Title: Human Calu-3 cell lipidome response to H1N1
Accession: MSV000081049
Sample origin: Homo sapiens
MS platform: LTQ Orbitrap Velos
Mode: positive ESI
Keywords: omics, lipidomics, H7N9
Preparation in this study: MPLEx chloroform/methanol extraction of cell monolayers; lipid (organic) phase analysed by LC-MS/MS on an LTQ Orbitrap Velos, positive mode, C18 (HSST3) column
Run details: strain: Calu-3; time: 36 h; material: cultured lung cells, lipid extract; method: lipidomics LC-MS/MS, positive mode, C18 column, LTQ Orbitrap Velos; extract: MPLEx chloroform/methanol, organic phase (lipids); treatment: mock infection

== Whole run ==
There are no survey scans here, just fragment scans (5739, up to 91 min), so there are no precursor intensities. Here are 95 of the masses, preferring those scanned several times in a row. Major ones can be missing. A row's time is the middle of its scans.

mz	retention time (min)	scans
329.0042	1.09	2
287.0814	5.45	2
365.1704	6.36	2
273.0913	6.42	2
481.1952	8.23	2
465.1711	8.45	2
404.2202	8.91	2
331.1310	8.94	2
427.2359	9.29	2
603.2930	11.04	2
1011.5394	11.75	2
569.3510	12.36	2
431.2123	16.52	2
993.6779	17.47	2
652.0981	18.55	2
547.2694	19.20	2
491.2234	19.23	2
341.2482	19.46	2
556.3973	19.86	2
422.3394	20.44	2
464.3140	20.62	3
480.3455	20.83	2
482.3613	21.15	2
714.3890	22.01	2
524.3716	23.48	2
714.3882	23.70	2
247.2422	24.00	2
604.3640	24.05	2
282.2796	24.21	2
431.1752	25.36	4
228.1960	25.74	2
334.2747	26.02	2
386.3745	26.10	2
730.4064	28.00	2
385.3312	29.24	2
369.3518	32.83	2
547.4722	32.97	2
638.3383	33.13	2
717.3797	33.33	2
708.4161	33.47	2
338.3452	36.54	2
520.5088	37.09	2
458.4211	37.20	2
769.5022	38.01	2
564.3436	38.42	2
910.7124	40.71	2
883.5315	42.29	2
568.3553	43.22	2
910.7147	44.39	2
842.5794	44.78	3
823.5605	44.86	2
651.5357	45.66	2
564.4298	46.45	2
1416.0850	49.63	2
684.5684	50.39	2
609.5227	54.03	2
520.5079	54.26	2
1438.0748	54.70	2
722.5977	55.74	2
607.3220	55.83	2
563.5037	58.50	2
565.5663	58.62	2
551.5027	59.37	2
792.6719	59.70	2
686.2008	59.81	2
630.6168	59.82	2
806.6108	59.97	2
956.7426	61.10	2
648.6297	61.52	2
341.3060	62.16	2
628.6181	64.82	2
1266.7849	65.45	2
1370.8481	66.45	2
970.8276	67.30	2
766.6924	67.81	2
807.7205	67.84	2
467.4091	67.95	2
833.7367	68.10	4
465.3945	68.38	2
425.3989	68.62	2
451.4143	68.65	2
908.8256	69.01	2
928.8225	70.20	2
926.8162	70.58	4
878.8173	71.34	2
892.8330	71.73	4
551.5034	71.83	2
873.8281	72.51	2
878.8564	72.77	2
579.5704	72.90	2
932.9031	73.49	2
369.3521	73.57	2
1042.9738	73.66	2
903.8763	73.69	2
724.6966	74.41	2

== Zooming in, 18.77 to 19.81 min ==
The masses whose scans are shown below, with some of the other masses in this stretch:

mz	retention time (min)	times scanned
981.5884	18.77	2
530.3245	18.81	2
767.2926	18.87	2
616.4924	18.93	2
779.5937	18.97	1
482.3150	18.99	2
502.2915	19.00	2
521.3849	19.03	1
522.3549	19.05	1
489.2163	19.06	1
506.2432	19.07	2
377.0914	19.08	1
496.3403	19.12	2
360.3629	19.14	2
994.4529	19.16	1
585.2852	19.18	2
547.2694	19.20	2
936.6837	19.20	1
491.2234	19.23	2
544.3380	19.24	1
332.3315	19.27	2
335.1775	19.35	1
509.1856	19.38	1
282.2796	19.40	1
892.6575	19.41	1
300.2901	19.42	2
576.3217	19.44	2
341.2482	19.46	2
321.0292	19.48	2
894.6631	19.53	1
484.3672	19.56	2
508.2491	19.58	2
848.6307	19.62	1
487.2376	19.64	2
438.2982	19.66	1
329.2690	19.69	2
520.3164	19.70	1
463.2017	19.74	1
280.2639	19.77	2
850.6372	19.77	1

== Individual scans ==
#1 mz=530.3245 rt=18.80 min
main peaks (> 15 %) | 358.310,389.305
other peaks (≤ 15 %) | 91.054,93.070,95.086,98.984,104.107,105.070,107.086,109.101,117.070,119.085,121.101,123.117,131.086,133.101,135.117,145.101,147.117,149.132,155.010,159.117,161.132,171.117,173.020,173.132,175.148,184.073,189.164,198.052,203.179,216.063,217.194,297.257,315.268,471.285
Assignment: Fragments are those of a lysophosphatidylethanolamine. Mass fits LPE 22:4, C27H48NO7P, as [M+H]+.
Annotated peaks:
  91.054 C7H7+
  93.070 C7H9+
  95.086 C7H11+
  98.984 H4O4P+
  105.070 C8H9+
  107.086 C8H11+
  109.101 C8H13+
  119.085 C9H11+
  121.101 C9H13+
  131.086 C10H11+
  133.101 C10H13+
  135.117 C10H15+
  145.101 C11H13+
  173.020 C3H10O6P+
  315.268 C22H35O+
  358.310 C24H40NO+ (loss of C3H9O6P)
  389.305 C25H41O3+ (loss of C2H8NO4P)

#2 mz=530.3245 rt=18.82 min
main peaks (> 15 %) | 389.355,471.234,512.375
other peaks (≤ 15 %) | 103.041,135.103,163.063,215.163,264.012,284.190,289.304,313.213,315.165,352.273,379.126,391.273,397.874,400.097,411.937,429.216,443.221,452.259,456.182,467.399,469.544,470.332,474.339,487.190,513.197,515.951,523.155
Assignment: Composition C27H49NO7P+; not identified further. A better scan would help confirm this.

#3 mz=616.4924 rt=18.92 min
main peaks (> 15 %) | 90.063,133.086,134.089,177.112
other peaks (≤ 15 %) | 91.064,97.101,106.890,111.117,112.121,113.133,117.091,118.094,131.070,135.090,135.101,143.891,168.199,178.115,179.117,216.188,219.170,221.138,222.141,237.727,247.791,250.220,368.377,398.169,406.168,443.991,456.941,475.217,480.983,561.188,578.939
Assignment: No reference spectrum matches. No formula scored well. Small ions: 133.086 C6H13O3+, 117.091 C6H13O2+. Commonly read as 133.086 (polyethylene glycol unit), though other structures fit.

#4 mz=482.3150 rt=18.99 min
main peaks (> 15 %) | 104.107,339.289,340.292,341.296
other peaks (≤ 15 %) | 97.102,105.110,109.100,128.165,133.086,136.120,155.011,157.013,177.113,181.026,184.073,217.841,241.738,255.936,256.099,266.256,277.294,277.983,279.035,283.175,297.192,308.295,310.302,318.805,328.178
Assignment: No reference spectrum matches. No formula scored well. Precursor loses C2H8NO4P to 341.296. Small ions: 133.086 C6H13O3+, 104.107 C5H14NO+. Commonly read as 104.107 (choline), though other structures fit.

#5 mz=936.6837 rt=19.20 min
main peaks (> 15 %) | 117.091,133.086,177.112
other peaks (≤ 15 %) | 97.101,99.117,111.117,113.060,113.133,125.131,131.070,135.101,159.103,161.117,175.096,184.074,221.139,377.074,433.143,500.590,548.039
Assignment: Best ion formula, uncertain: C46H98NO17+.
Possible structures for C46H94O17 [M+NH4]+ (probability):
  CCCCCCCCCCCCCCOCCOCCOCCOCCOCCOCCOCCOCCOCCOCCOCCOCCOCCOCCOCCOCCO: 0.45
  something else: 0.55
Annotated peaks:
  97.101 C7H13+
  117.091 C6H13O2+
  131.070 C6H11O3+
  133.086 C6H13O3+
  175.096 C8H15O4+
  177.112 C8H17O4+

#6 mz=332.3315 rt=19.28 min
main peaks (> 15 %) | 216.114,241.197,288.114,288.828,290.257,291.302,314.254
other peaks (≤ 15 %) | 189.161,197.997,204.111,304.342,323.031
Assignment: Composition C23H42N+; not identified further. A better scan would help confirm this.

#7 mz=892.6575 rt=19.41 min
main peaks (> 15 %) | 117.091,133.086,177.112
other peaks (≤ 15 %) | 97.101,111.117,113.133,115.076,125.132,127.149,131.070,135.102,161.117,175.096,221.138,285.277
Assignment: [M+NH4]+ of C44H90O16; a weak lead is CCCCCCCCCCCCCCOCCOCCOCCOCCOCCOCCOCCOCCOCCOCCOCCOCCOCCOCCOCCO or something close to it. Class: Organooxygen compounds.
Possible structures for C44H90O16 [M+NH4]+ (probability):
  CCCCCCCCCCCCCCOCCOCCOCCOCCOCCOCCOCCOCCOCCOCCOCCOCCOCCOCCOCCO: 0.36
  something else: 0.64
Annotated peaks:
  97.101 C7H13+
  117.091 C6H13O2+
  131.070 C6H11O3+
  133.086 C6H13O3+
  175.096 C8H15O4+
  177.112 C8H17O4+

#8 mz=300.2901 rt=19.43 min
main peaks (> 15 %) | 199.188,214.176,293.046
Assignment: Composition C18H38NO2+; not identified further. Some main peaks are unassigned, so the spectrum may be mixed.

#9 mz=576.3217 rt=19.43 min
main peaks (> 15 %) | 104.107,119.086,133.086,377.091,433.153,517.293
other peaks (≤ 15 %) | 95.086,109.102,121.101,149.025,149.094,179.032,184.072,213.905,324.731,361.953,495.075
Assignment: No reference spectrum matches. No formula scored well. Small ions: 133.086 C6H13O3+, 121.101 C9H13+, 119.086 C9H11+, 109.102 C8H13+, 104.107 C5H14NO+, 95.086 C7H11+. Commonly read as 133.086 (polyethylene glycol unit), 104.107 (choline), though other structures fit.

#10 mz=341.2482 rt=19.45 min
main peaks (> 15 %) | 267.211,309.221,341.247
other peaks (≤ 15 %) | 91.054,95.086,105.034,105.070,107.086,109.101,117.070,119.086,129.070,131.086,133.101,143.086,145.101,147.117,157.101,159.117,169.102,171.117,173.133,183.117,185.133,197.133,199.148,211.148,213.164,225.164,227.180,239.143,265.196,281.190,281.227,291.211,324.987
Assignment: Best ion formula, uncertain: C23H33O2+.
Annotated peaks:
  91.054 C7H7+
  95.086 C7H11+
  105.034 C7H5O+
  105.070 C8H9+
  107.086 C8H11+
  109.101 C8H13+
  117.070 C9H9+
  119.086 C9H11+
  129.070 C10H9+
  131.086 C10H11+
  133.101 C10H13+
  143.086 C11H11+ (loss of C12H22O2)
  145.101 C11H13+ (loss of C12H20O2)
  147.117 C11H15+ (loss of C12H18O2)
  157.101 C12H13+ (loss of C11H20O2)
  159.117 C12H15+ (loss of C11H18O2)
  169.102 C13H13+ (loss of C10H20O2)
  171.117 C13H15+ (loss of C10H18O2)
  173.133 C13H17+ (loss of C10H16O2)
  183.117 C14H15+ (loss of C9H18O2)
  185.133 C14H17+ (loss of C9H16O2)
  197.133 C15H17+ (loss of C8H16O2)
  199.148 C15H19+ (loss of C8H14O2)
  211.148 C16H19+ (loss of C7H14O2)
  213.164 C16H21+ (loss of C7H12O2)
  225.164 C17H21+ (loss of C6H12O2)
  227.180 C17H23+ (loss of C6H10O2)
  239.143 C17H19O+ (loss of C6H14O)
  265.196 C20H25+ (loss of C3H8O2)
  267.211 C20H27+ (loss of C3H6O2)
  281.190 C20H25O+ (loss of C3H8O)
  281.227 C21H29+ (loss of C2H4O2)
  291.211 C22H27+
  309.221 C22H29O+ (loss of CH4O)
  341.247 precursor

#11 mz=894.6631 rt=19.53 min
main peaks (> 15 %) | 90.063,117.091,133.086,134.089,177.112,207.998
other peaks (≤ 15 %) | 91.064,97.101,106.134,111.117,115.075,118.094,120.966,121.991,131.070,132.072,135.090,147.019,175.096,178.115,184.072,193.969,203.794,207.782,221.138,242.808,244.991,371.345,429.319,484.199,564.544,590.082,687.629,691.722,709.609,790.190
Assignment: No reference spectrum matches. No formula scored well. Small ions: 133.086 C6H13O3+, 131.070 C6H11O3+, 117.091 C6H13O2+. Commonly read as 133.086 (polyethylene glycol unit), though other structures fit.

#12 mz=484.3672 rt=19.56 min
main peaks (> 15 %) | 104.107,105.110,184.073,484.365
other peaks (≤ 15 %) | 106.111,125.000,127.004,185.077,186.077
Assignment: Likely the lipid LPC O-16:0 (C24H52NO6P, [M+H]+). What was isolated is the M+2 isotope of that ion.

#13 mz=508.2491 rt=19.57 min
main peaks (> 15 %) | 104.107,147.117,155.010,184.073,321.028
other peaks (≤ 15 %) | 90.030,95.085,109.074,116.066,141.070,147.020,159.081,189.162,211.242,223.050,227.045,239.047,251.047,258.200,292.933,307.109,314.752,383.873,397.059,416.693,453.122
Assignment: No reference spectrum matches. No formula scored well. Small ions: 147.117 C11H15+, 141.070 C11H9+, 104.107 C5H14NO+. Commonly read as 104.107 (choline), though other structures fit.

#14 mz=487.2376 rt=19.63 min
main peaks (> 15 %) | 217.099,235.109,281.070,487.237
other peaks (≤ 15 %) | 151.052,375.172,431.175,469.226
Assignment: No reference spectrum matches. Candidate ion formulas, none certain: C24H41O6P2+, score 0.87. The first would be C24H40O6P2 as [M+H]+. Under C24H41O6P2+: assigned product ions: 281.070 C10H19O5P2+, 217.099 C10H18O3P+.

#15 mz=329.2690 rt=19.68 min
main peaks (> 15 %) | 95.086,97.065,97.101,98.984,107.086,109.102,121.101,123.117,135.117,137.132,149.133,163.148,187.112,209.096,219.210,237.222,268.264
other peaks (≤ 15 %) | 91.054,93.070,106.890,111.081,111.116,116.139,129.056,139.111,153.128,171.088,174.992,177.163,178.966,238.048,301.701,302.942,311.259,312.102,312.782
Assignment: C19H37O4+; most likely C19H36O4 as [M+H]+. No structure assigned. Class: Glycerolipids.
Annotated peaks:
  91.054 C7H7+
  93.070 C7H9+
  95.086 C7H11+
  97.065 C6H9O+
  97.101 C7H13+
  107.086 C8H11+
  109.102 C8H13+
  111.081 C7H11O+
  111.116 C8H15+
  121.101 C9H13+
  123.117 C9H15+
  135.117 C10H15+
  137.132 C10H17+ (loss of C9H20O4)
  139.111 C9H15O+ (loss of C10H22O3)
  149.133 C11H17+
  153.128 C10H17O+ (loss of C9H20O3)
  163.148 C12H19+
  219.210 C16H27+
  237.222 C16H29O+ (loss of C3H8O3)
  311.259 C19H35O3+ (loss of H2O)

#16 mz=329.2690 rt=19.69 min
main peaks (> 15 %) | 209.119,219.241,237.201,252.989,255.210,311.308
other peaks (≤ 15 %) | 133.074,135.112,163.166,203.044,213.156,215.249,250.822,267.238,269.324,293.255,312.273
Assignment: Composition C19H37O4+; not identified further. A better scan would help confirm this.

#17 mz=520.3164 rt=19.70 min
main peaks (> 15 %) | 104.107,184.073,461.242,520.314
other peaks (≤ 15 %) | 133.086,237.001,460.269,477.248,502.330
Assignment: Likely the lipid LPC O-16:0 (C24H52NO6P, [M+K]+). This ion alone may not settle the call.
Annotated peaks:
  104.107 C5H14NO+
  461.242 C21H43KO6P+ (loss of C3H9N)
  520.314 precursor

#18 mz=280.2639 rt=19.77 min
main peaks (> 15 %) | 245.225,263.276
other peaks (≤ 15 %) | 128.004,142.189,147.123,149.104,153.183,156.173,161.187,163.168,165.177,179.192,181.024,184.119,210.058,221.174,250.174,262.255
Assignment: Composition C18H34NO+; not identified further. A better scan would help confirm this.

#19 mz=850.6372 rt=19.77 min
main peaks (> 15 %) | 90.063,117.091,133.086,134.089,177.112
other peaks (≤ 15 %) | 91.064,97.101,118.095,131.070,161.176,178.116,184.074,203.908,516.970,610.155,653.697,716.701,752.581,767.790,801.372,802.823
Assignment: Best ion formula, uncertain: C42H90NO15+. What was isolated is the M+2 isotope of that ion.

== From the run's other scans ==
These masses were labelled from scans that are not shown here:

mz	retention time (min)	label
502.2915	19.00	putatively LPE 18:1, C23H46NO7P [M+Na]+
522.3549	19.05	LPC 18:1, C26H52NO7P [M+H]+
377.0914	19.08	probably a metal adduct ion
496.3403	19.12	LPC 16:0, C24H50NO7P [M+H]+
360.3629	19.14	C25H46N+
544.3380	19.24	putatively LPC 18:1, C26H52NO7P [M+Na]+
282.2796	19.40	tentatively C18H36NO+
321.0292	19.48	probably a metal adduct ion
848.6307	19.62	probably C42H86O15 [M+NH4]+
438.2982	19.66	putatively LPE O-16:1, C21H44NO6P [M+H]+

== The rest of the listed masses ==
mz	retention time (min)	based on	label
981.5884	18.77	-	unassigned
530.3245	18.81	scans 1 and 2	LPE 22:4, C27H48NO7P [M+H]+
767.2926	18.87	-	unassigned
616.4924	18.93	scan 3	unassigned
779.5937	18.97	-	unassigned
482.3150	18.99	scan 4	unassigned
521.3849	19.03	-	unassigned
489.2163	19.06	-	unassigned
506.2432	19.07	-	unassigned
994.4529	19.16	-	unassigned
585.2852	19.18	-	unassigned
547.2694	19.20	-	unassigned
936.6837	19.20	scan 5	tentatively C46H98NO17+
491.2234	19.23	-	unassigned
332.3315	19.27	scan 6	probably C23H42N+
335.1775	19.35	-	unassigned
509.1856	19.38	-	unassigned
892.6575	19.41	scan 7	tentatively CCCCCCCCCCCCCCOCCOCCOCCOCCOCCOCCOCCOCCOCCOCCOCCOCCOCCOCCOCCO or an isomer, C44H90O16 [M+NH4]+, usually a lab contaminant
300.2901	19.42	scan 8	probably C18H38NO2+ (the spectrum may be mixed)
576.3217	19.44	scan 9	unassigned
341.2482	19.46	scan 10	tentatively C23H33O2+
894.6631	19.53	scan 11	unassigned
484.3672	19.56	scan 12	perhaps an isotope peak of C24H53NO6P+
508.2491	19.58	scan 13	unassigned
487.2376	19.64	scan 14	unassigned
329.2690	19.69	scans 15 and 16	probably C19H36O4 [M+H]+
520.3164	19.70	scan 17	likely LPC O-16:0, C24H52NO6P [M+K]+
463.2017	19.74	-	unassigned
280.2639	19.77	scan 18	probably C18H34NO+
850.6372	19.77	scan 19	perhaps an isotope peak of C42H90NO15+